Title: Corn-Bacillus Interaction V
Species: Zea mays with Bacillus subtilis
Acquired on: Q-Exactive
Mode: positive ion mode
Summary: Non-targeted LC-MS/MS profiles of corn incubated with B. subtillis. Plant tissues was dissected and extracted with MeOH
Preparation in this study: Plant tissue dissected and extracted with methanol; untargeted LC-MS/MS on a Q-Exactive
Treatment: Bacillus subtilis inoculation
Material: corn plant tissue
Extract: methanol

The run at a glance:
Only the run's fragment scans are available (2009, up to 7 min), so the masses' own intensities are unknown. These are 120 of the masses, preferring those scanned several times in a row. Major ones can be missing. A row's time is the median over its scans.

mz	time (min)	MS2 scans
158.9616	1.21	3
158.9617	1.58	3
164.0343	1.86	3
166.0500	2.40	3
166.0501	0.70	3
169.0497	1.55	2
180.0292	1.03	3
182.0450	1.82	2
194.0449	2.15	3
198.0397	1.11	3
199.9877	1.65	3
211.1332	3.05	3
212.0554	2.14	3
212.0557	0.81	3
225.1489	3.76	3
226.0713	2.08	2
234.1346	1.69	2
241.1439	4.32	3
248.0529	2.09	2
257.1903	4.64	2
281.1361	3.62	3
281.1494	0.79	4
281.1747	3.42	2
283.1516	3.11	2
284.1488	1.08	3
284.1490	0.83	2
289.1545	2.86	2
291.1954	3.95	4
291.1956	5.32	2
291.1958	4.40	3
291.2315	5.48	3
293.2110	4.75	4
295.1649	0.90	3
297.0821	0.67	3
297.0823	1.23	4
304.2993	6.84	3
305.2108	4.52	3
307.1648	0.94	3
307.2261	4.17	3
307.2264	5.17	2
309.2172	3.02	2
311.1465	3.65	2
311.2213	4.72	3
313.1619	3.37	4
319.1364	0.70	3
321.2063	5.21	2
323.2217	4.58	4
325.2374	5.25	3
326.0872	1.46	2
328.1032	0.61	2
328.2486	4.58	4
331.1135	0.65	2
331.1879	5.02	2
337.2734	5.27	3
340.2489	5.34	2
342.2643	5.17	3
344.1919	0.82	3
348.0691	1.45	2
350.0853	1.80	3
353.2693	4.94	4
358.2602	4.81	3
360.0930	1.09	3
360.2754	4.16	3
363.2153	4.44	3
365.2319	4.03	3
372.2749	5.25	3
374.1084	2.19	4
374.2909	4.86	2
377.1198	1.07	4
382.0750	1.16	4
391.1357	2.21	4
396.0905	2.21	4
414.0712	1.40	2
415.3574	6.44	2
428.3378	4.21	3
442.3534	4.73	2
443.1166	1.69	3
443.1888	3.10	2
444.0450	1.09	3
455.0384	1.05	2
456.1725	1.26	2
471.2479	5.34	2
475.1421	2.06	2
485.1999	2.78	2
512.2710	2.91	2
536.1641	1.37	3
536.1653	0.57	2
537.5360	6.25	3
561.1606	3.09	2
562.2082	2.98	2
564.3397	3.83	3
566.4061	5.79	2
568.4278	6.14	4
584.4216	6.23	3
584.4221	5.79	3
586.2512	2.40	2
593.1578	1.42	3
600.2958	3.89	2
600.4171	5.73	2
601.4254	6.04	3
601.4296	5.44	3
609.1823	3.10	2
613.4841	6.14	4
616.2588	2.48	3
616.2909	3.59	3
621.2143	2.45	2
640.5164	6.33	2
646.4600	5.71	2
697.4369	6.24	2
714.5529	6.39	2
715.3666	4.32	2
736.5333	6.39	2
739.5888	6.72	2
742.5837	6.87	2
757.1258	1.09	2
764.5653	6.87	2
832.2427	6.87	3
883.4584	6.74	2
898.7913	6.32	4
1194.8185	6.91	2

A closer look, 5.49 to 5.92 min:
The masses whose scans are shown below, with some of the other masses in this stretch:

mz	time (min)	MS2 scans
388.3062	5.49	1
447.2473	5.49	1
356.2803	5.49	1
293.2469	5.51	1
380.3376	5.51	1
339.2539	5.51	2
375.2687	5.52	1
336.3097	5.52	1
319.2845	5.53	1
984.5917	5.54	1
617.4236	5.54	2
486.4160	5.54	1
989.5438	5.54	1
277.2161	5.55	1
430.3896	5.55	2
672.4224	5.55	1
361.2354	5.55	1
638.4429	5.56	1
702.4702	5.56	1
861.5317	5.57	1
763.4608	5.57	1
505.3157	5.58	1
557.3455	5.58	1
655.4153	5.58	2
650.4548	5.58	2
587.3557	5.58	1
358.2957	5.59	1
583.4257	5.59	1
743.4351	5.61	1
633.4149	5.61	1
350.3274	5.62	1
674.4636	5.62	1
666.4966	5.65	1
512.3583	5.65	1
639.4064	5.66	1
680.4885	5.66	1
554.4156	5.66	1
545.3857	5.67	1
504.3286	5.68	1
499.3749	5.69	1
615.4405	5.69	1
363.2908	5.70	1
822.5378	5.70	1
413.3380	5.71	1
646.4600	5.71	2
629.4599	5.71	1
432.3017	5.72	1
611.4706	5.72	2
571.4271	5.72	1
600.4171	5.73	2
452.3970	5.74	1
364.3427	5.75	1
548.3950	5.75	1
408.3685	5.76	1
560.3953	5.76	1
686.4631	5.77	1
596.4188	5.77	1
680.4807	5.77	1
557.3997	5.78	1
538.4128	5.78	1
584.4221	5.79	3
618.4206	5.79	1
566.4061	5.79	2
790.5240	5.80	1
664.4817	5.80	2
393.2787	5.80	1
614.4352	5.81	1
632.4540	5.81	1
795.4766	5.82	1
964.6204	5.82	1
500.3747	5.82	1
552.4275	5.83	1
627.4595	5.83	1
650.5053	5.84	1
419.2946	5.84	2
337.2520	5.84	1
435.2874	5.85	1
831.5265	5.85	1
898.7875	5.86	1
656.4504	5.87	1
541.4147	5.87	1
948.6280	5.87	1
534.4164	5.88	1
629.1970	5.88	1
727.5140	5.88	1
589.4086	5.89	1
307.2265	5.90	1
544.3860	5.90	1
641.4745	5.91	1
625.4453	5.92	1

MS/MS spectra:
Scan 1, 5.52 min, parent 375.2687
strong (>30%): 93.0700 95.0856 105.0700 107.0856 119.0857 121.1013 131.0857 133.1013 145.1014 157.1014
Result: Best ion formula, uncertain: C27H35O+. Confidence 0.74.
Possible structures (probability):
13% 3-hydroxy-10'-apo-alpha-carotenal, CC(C=CC=O)=CC=CC=C(C)C=CC=C(C)C=CC1C(C)=CC(O)CC1(C)C as [M+H-H2O]+
9% CC(C=CC=O)=CC=CC=C(C)C=CC=C(C)C=CC1C(C)=CC=CC1(C)C as [M+H]+ (in silico)
78% not listed
Peak formulas, by exact mass:
93.0700: C7H9+
95.0856: C7H11+
105.0700: C8H9+
107.0856: C8H11+
119.0857: C9H11+
131.0857: C10H11+
133.1013: C10H13+
145.1014: C11H13+
157.1014: C12H13+

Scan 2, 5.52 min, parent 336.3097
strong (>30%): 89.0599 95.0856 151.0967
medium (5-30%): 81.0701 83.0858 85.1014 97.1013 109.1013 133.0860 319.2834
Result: Likely Triethylene Glycol Monododecyl Ether, CCCCCCCCCCCCOCCOCCOCCO or a close isomer (C18H38O4, [M+NH4]+). Confidence 0.78. Class: Organooxygen compounds.
Peak formulas, by exact mass:
81.0701: C6H9+
83.0858: C6H11+
85.1014: C6H13+
95.0856: C7H11+
97.1013: C7H13+
109.1013: C8H13+
151.0967: C6H15O4+ loss of C12H27N
319.2834: C18H39O4+ loss of NH3

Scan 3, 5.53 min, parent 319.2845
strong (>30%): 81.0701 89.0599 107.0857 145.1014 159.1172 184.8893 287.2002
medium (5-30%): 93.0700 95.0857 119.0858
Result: Appears at about the same time as scan 2, and together they fit one molecule, C18H38O4, as [M+NH4]+ there and [M+H]+ here. So this ion is probably C18H39O4+.

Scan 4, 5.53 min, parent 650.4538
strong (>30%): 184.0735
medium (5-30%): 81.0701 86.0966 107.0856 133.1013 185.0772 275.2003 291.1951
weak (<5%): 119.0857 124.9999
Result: Low-mass fragments fit 133.1013 C10H13+, 107.0856 C8H11+, 86.0966 C5H12N+, 81.0701 C6H9+. No formula scored well. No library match.

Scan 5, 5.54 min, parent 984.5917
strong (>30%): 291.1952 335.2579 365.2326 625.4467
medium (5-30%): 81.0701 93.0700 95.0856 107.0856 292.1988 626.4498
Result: Low-mass fragments fit 107.0856 C8H11+, 95.0856 C7H11+, 93.0700 C7H9+, 81.0701 C6H9+. No formula scored well. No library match.

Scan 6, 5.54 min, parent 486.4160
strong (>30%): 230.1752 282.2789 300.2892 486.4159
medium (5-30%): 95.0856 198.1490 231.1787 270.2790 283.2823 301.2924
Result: A weak lead: Cer 28:1;O4, C28H55NO5, [M+H]+. Confidence 0.54.
Peak formulas, by exact mass:
95.0856: C7H11+
198.1490: C11H20NO2+
230.1752: C12H24NO3+
270.2790: C17H36NO+
282.2789: C18H36NO+
300.2892: C18H38NO2+ loss of C10H18O3
486.4159: C28H56NO5+ precursor

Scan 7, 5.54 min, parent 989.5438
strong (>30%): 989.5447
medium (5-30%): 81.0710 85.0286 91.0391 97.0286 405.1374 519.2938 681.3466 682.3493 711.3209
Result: Best ion formula, uncertain: C51H82NaO17+. Confidence 0.62.
Peak formulas, by exact mass:
85.0286: C4H5O2+
91.0391: C3H7O3+
97.0286: C5H5O2+
989.5447: C51H82NaO17+ precursor

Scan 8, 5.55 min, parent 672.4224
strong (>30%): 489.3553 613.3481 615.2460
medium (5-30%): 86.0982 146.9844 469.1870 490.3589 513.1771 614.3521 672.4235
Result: Best ion formula, uncertain: C33H64NNaO9P+.

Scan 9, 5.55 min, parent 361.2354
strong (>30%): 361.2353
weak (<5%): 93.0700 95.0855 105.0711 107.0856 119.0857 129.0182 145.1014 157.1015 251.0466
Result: Likely formula C20H34O4 ([M+Na]+, ion C20H34NaO4+). Confidence 0.92.
Peak formulas, by exact mass:
93.0700: C7H9+
95.0855: C7H11+
107.0856: C8H11+
119.0857: C9H11+
129.0182: C5H5O4+
145.1014: C11H13+
157.1015: C12H13+
361.2353: C20H34NaO4+ precursor

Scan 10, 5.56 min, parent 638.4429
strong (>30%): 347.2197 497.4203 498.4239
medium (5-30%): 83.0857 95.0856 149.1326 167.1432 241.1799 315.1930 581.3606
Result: Best ion formula, uncertain: C32H65NO9P+. Confidence 0.84. Class: Glycerophospholipids. A better scan would help confirm this.
Peak formulas, by exact mass:
83.0857: C6H11+
95.0856: C7H11+
149.1326: C11H17+
167.1432: C11H19O+
241.1799: C14H25O3+
315.1930: C13H32O6P+
497.4203: C30H57O5+ loss of C2H8NO4P

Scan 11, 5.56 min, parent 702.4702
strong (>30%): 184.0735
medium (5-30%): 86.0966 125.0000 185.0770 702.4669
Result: Best ion formula, uncertain: C37H69NO9P+.
Peak formulas, by exact mass:
86.0966: C5H12N+
125.0000: C2H6O4P+
184.0735: C5H15NO4P+
702.4669: C37H69NO9P+ precursor

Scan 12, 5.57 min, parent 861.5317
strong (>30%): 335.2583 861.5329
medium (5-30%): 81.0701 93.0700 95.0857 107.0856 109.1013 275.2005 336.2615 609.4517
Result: Likely formula C46H78O13 ([M+Na]+, ion C46H78NaO13+). A better scan would help confirm this. Confidence 0.82.
Peak formulas, by exact mass:
81.0701: C6H9+
93.0700: C7H9+
95.0857: C7H11+
107.0856: C8H11+
109.1013: C8H13+
275.2005: C18H27O2+
335.2583: C21H35O3+
861.5329: C46H78NaO13+ precursor

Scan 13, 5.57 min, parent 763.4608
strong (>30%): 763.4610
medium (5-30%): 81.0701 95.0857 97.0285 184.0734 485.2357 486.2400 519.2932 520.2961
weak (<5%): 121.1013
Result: Low-mass fragments fit 95.0857 C7H11+, 81.0701 C6H9+. No formula scored well. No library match.

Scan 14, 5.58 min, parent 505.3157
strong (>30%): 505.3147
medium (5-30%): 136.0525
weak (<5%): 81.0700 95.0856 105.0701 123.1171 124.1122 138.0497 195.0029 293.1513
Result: Low-mass fragments fit 124.1122 C8H14N+, 123.1171 C9H15+, 105.0701 C8H9+, 95.0856 C7H11+, 81.0700 C6H9+. No formula scored well. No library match.

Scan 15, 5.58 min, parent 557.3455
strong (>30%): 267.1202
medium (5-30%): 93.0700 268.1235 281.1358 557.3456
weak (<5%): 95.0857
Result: Best ion formula, uncertain: C31H50NaO7+. This ion alone may not settle the call. Confidence 0.74.
Peak formulas, by exact mass:
93.0700: C7H9+
95.0857: C7H11+
267.1202: C12H20NaO5+
281.1358: C13H22NaO5+
557.3456: C31H50NaO7+ precursor

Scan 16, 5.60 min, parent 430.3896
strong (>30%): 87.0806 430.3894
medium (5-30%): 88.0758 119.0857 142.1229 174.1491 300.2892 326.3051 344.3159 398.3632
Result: Best ion formula, uncertain: C25H52NO4+. Confidence 0.59.
Peak formulas, by exact mass:
87.0806: C5H11O+
88.0758: C4H10NO+
119.0857: C9H11+
142.1229: C8H16NO+
174.1491: C9H20NO2+
300.2892: C18H38NO2+ loss of C7H14O2
326.3051: C20H40NO2+ loss of C5H12O2
344.3159: C20H42NO3+ loss of C5H10O
398.3632: C24H48NO3+ loss of CH4O
430.3894: C25H52NO4+ precursor

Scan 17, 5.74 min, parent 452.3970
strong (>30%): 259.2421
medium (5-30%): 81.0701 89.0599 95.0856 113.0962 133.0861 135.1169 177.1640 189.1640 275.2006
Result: Likely formula C24H50O6 ([M+NH4]+, ion C24H54NO6+). Confidence 0.72.
Possible structures for C24H50O6 [M+NH4]+ (probability):
38% CCCCCCCCCCCCCCOCCOCCOCCOCCOCCO
62% not listed
Peak formulas, by exact mass:
81.0701: C6H9+
95.0856: C7H11+
113.0962: C7H13O+
135.1169: C10H15+
177.1640: C13H21+
189.1640: C14H21+

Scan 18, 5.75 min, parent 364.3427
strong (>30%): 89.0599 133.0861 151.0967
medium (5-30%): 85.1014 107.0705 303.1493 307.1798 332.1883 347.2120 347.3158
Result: Best ion formula, uncertain: C20H46NO4+. A better scan would help confirm this. Confidence 0.70.
Possible structures for C20H42O4 [M+NH4]+ (probability):
28% 2-[2-(2-tetradecoxyethoxy)ethoxy]ethanol, CCCCCCCCCCCCCCOCCOCCOCCO
4% 2-[2-(2-tetradecan-2-yloxyethoxy)ethoxy]ethanol, CCCCCCCCCCCCC(C)OCCOCCOCCO
68% not listed
Peak formulas, by exact mass:
85.1014: C6H13+
107.0705: C4H11O3+
151.0967: C6H15O4+
347.3158: C20H43O4+ loss of NH3

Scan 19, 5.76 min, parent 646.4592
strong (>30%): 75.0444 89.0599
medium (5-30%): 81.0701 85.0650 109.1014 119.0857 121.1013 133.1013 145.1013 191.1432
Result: Low-mass fragments fit 145.1013 C11H13+, 133.1013 C10H13+, 119.0857 C9H11+, 109.1014 C8H13+, 89.0599 C4H9O2+, 81.0701 C6H9+, 75.0444 C3H7O2+. Commonly read as 89.0599 (polyethylene glycol unit), though other structures fit. No formula scored well. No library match.

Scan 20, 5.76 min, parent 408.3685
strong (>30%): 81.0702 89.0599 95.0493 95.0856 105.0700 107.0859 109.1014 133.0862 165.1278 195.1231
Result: Tentatively 2-[2-[2-(2-tetradecoxyethoxy)ethoxy]ethoxy]ethanol, CCCCCCCCCCCCCCOCCOCCOCCOCCO or a related isomer (C22H46O5, [M+NH4]+). Confidence 0.50. Class: Organooxygen compounds.
Possible structures for C22H46O5 [M+NH4]+ (probability):
34% 2-[2-[2-(2-tetradecoxyethoxy)ethoxy]ethoxy]ethanol, CCCCCCCCCCCCCCOCCOCCOCCOCCO
66% not listed
Peak formulas, by exact mass:
81.0702: C6H9+
95.0493: C6H7O+
95.0856: C7H11+
105.0700: C8H9+
107.0859: C8H11+
109.1014: C8H13+
165.1278: C11H17O+
195.1231: C8H19O5+

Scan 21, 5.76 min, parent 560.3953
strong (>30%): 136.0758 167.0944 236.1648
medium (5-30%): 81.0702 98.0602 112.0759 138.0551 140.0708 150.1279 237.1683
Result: Formula candidates: C33H54NO6+ 0.64. Under C33H54NO6+: fragment formulas: 236.1648 C14H22NO2+, 150.1279 C10H16N+, 81.0702 C6H9+. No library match.

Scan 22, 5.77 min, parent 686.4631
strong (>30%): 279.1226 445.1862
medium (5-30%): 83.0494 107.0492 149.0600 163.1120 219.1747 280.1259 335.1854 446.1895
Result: Likely formula C40H60O8 ([M+NH4]+, ion C40H64NO8+). Confidence 0.89.
Possible structures for C40H60O8 [M+NH4]+ (probability):
8% CC(COC=O)(COC(=O)CCc1cc(C(C)(C)C)c(O)c(C(C)(C)C)c1)COC(=O)CCc1cc(C(C)(C)C)c(O)c(C(C)(C)C)c1
4% CC(C)(C)c1cc(CCC(=O)OCC2(COC(=O)CCc3cc(C(C)(C)C)c(O)c(C(C)(C)C)c3)COCOC2)cc(C(C)(C)C)c1O (in silico)
88% not listed
Peak formulas, by exact mass:
83.0494: C5H7O+
107.0492: C7H7O+
149.0600: C9H9O2+
163.1120: C11H15O+
219.1747: C15H23O+
279.1226: C15H19O5+
335.1854: C19H27O5+
445.1862: C24H29O8+

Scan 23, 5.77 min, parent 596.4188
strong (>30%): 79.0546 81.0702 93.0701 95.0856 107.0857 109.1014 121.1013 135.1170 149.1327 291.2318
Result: Low-mass fragments fit 149.1327 C11H17+, 135.1170 C10H15+, 109.1014 C8H13+, 107.0857 C8H11+, 95.0856 C7H11+, 93.0701 C7H9+, 81.0702 C6H9+, 79.0546 C6H7+. Formula candidates: C33H58NO8+ 0.08. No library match.

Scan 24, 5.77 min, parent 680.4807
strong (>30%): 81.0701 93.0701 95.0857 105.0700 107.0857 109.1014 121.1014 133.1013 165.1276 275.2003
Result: Best ion formula, uncertain: C42H67NO4P+. Confidence 0.89. Class: Organic phosphoric acids and derivatives. A better scan would help confirm this.
Peak formulas, by exact mass:
81.0701: C6H9+
93.0701: C7H9+
95.0857: C7H11+
105.0700: C8H9+
107.0857: C8H11+
109.1014: C8H13+
133.1013: C10H13+
165.1276: C11H17O+

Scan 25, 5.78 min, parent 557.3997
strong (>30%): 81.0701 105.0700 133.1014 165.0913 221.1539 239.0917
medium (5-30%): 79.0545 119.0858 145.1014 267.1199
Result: Low-mass fragments fit 145.1014 C11H13+, 133.1014 C10H13+, 119.0858 C9H11+, 105.0700 C8H9+, 81.0701 C6H9+, 79.0545 C6H7+. No formula scored well. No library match.

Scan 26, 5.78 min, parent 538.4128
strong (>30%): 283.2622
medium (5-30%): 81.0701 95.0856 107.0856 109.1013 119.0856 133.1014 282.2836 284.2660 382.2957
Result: Best ion formula, uncertain: C31H56NO6+.
Peak formulas, by exact mass:
81.0701: C6H9+
95.0856: C7H11+
107.0856: C8H11+
109.1013: C8H13+
119.0856: C9H11+
133.1014: C10H13+
283.2622: C18H35O2+
382.2957: C22H40NO4+ loss of C9H16O2

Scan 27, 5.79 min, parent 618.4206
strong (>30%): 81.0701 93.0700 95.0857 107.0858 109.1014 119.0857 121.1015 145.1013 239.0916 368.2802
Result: Best ion formula, uncertain: C32H60NO10+. Confidence 0.78.
Peak formulas, by exact mass:
81.0701: C6H9+
93.0700: C7H9+
95.0857: C7H11+
107.0858: C8H11+
109.1014: C8H13+
119.0857: C9H11+
145.1013: C11H13+
239.0916: C12H15O5+
368.2802: C21H38NO4+

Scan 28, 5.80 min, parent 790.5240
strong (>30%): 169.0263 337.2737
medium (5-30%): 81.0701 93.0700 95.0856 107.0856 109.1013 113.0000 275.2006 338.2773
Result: Low-mass fragments fit 109.1013 C8H13+, 107.0856 C8H11+, 95.0856 C7H11+, 93.0700 C7H9+, 81.0701 C6H9+. No formula scored well. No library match.

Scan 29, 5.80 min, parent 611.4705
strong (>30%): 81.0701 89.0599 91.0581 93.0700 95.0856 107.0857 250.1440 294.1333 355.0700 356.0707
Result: The ion is C39H63O5+. A better scan would help confirm this. Confidence 0.91.
Peak formulas, by exact mass:
81.0701: C6H9+
93.0700: C7H9+
95.0856: C7H11+
107.0857: C8H11+

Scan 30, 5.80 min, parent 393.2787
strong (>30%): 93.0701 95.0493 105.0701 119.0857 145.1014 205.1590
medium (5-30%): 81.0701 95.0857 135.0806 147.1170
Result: Best ion formula, uncertain: C27H37O2+. Confidence 0.81.
Peak formulas, by exact mass:
81.0701: C6H9+
93.0701: C7H9+
95.0493: C6H7O+
95.0857: C7H11+
105.0701: C8H9+
119.0857: C9H11+
135.0806: C9H11O+
145.1014: C11H13+
147.1170: C11H15+
205.1590: C14H21O+ loss of C13H16O

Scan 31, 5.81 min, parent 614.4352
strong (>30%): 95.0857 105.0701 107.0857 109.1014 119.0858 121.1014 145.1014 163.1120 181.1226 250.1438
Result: Low-mass fragments fit 145.1014 C11H13+, 119.0858 C9H11+, 109.1014 C8H13+, 107.0857 C8H11+, 105.0701 C8H9+, 95.0857 C7H11+. No formula scored well. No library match.

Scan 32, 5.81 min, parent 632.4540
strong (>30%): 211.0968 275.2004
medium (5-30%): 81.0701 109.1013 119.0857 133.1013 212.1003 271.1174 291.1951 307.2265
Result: Formula candidates: C37H62NO7+ 0.57. Under C37H62NO7+: fragment formulas: 307.2265 C19H31O3+, 291.1951 C18H27O3+, 275.2004 C18H27O2+, 271.1174 C13H19O6+, 211.0968 C11H15O4+, 133.1013 C10H13+, 119.0857 C9H11+, 109.1013 C8H13+, 81.0701 C6H9+. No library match.

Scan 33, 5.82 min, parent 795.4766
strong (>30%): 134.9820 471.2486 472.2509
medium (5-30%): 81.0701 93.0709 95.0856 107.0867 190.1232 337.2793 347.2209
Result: Low-mass fragments fit 95.0856 C7H11+, 93.0709 C7H9+, 81.0701 C6H9+. No formula scored well. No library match.

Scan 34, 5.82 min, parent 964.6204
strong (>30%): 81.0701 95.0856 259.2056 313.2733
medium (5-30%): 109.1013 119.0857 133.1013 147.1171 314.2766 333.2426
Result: Low-mass fragments fit 147.1171 C11H15+, 133.1013 C10H13+, 119.0857 C9H11+, 109.1013 C8H13+, 95.0856 C7H11+, 81.0701 C6H9+. No formula scored well. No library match.

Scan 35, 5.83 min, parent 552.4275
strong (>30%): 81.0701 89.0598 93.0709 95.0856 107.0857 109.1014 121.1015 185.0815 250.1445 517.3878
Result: Low-mass fragments fit 109.1014 C8H13+, 107.0857 C8H11+, 95.0856 C7H11+, 93.0709 C7H9+, 89.0598 C4H9O2+, 81.0701 C6H9+. Commonly read as 89.0598 (polyethylene glycol unit), though other structures fit. No formula scored well. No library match.

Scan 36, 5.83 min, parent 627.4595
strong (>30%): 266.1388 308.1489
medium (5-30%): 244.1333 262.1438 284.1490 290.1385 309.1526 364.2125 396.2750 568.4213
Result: Likely formula C34H59NO8 ([M+NH4]+, ion C34H63N2O8+). A better scan would help confirm this. Confidence 0.72.
Peak formulas, by exact mass:
244.1333: C15H18NO2+
262.1438: C15H20NO3+
266.1388: C14H20NO4+
284.1490: C14H22NO5+
290.1385: C16H20NO4+
308.1489: C16H22NO5+
396.2750: C22H38NO5+
568.4213: C32H58NO7+ loss of C2H5NO

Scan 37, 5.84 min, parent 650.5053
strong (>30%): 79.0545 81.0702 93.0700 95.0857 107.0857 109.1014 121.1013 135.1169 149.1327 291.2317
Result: Low-mass fragments fit 149.1327 C11H17+, 135.1169 C10H15+, 109.1014 C8H13+, 107.0857 C8H11+, 95.0857 C7H11+, 93.0700 C7H9+, 81.0702 C6H9+, 79.0545 C6H7+. No formula scored well. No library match.

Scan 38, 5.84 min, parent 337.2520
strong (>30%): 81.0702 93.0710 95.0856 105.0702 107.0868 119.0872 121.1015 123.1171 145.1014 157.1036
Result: Best ion formula, uncertain: C24H33O+. Confidence 0.77.
Peak formulas, by exact mass:
81.0702: C6H9+
95.0856: C7H11+
105.0702: C8H9+
123.1171: C9H15+
145.1014: C11H13+ loss of C13H20O

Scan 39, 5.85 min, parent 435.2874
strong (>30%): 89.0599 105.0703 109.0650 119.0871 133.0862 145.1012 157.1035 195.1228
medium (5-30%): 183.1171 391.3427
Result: Low-mass fragments fit 145.1012 C11H13+, 133.0862 C6H13O3+, 105.0703 C8H9+, 89.0599 C4H9O2+. Commonly read as 133.0862 (polyethylene glycol unit), 89.0599 (polyethylene glycol unit), though other structures fit. No formula scored well. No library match.

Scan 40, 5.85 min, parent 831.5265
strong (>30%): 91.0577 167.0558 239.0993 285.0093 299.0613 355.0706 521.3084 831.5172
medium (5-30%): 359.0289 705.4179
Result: No formula scored well. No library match.

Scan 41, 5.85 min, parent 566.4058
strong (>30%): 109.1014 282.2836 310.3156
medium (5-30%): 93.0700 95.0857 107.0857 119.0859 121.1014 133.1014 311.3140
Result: Low-mass fragments fit 133.1014 C10H13+, 119.0859 C9H11+, 109.1014 C8H13+, 107.0857 C8H11+, 95.0857 C7H11+, 93.0700 C7H9+. No formula scored well. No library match.

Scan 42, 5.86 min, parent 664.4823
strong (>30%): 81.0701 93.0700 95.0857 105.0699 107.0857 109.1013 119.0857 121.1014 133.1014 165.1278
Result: Low-mass fragments fit 165.1278 C11H17O+, 133.1014 C10H13+, 119.0857 C9H11+, 109.1013 C8H13+, 107.0857 C8H11+, 105.0699 C8H9+, 95.0857 C7H11+, 93.0700 C7H9+, 81.0701 C6H9+. Formula candidates: C38H66NO8+ 0.18; C35H70NO8S+ 0.16. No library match.

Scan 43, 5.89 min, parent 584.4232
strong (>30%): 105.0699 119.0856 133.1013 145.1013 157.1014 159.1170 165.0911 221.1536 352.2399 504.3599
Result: Low-mass fragments fit 159.1170 C12H15+, 157.1014 C12H13+, 145.1013 C11H13+, 133.1013 C10H13+, 119.0856 C9H11+, 105.0699 C8H9+. No formula scored well. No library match.

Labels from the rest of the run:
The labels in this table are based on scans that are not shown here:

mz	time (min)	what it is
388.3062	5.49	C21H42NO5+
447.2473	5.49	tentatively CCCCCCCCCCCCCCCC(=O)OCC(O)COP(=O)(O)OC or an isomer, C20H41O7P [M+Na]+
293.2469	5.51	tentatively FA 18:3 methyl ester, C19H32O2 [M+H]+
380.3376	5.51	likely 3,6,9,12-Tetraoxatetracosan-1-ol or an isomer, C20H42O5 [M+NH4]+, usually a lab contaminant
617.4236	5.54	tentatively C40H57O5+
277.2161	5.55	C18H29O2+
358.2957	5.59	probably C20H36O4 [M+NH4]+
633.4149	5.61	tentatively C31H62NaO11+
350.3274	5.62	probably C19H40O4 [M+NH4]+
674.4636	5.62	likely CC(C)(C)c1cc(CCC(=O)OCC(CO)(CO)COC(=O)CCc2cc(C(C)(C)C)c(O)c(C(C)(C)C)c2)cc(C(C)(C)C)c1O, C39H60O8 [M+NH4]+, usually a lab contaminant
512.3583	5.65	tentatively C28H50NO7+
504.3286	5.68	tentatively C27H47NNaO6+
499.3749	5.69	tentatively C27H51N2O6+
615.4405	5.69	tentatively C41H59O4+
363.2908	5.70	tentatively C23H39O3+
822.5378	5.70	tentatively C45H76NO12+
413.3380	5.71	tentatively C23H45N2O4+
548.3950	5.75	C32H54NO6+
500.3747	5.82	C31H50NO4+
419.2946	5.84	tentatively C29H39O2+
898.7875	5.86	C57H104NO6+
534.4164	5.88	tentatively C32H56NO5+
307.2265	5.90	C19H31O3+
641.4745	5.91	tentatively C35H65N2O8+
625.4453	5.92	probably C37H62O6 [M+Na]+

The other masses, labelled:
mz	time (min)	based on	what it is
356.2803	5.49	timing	probably [M+NH4]+ of the molecule that gives 361.2354 (C20H34O4)
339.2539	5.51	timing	probably [M+H]+ of the molecule that gives 361.2354 (C20H34O4)
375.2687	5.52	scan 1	tentatively C27H35O+
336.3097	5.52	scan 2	likely Triethylene Glycol Monododecyl Ether or an isomer, C18H38O4 [M+NH4]+, usually a lab contaminant
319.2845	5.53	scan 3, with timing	probably [M+H]+ of the molecule that gives 336.3097 (likely Triethylene Glycol Monododecyl Ether or an isomer), usually a lab contaminant
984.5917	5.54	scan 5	unlabelled
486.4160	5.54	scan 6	tentatively Cer 28:1;O4, C28H55NO5 [M+H]+
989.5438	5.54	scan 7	tentatively C51H82NaO17+
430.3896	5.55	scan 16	tentatively C25H52NO4+
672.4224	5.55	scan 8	tentatively C33H64NNaO9P+
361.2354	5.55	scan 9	probably C20H34O4 [M+Na]+
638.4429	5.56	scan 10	tentatively C32H65NO9P+
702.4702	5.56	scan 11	tentatively C37H69NO9P+
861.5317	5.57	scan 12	probably C46H78O13 [M+Na]+
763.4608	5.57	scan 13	unlabelled
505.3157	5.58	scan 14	unlabelled
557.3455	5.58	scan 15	tentatively C31H50NaO7+
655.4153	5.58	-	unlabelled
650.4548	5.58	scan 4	unlabelled
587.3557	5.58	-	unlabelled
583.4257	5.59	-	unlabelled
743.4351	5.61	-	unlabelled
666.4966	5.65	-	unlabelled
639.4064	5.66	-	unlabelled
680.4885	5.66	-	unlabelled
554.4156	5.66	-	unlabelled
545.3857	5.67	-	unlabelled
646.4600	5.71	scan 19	unlabelled
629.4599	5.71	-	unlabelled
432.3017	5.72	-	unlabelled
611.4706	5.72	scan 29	probably C39H63O5+
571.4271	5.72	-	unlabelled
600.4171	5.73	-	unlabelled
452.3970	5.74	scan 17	probably C24H50O6 [M+NH4]+
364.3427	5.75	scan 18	tentatively C20H46NO4+
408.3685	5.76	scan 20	tentatively 2-[2-[2-(2-tetradecoxyethoxy)ethoxy]ethoxy]ethanol or an isomer, C22H46O5 [M+NH4]+, usually a lab contaminant
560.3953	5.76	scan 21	unlabelled
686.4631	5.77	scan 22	probably C40H60O8 [M+NH4]+
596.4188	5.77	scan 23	unlabelled
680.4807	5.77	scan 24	tentatively C42H67NO4P+
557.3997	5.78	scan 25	unlabelled
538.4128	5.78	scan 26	tentatively C31H56NO6+
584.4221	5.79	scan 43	unlabelled
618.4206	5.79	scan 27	tentatively C32H60NO10+
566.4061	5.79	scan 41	unlabelled
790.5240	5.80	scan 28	unlabelled
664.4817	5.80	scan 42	unlabelled
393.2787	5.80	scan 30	tentatively C27H37O2+
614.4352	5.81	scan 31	unlabelled
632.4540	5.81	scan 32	unlabelled
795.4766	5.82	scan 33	unlabelled
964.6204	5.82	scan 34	unlabelled
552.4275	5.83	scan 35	unlabelled
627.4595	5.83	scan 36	probably C34H59NO8 [M+NH4]+
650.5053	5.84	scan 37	unlabelled
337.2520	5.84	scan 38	tentatively C24H33O+
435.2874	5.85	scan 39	unlabelled
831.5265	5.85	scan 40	unlabelled
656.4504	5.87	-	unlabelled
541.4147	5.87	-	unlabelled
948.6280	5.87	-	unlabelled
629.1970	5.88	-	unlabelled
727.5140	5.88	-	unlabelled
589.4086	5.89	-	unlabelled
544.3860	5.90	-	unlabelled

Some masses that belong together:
- At 5.52 min, 2 masses probably come from one molecule, likely Triethylene Glycol Monododecyl Ether or an isomer (C18H38O4), usually a lab contaminant: 336.3097 [M+NH4]+ and 319.2845 [M+H]+.
- At 5.55 min, 3 masses probably come from one molecule, C20H34O4: 361.2354 [M+Na]+, 339.2539 [M+H]+ and 356.2803 [M+NH4]+.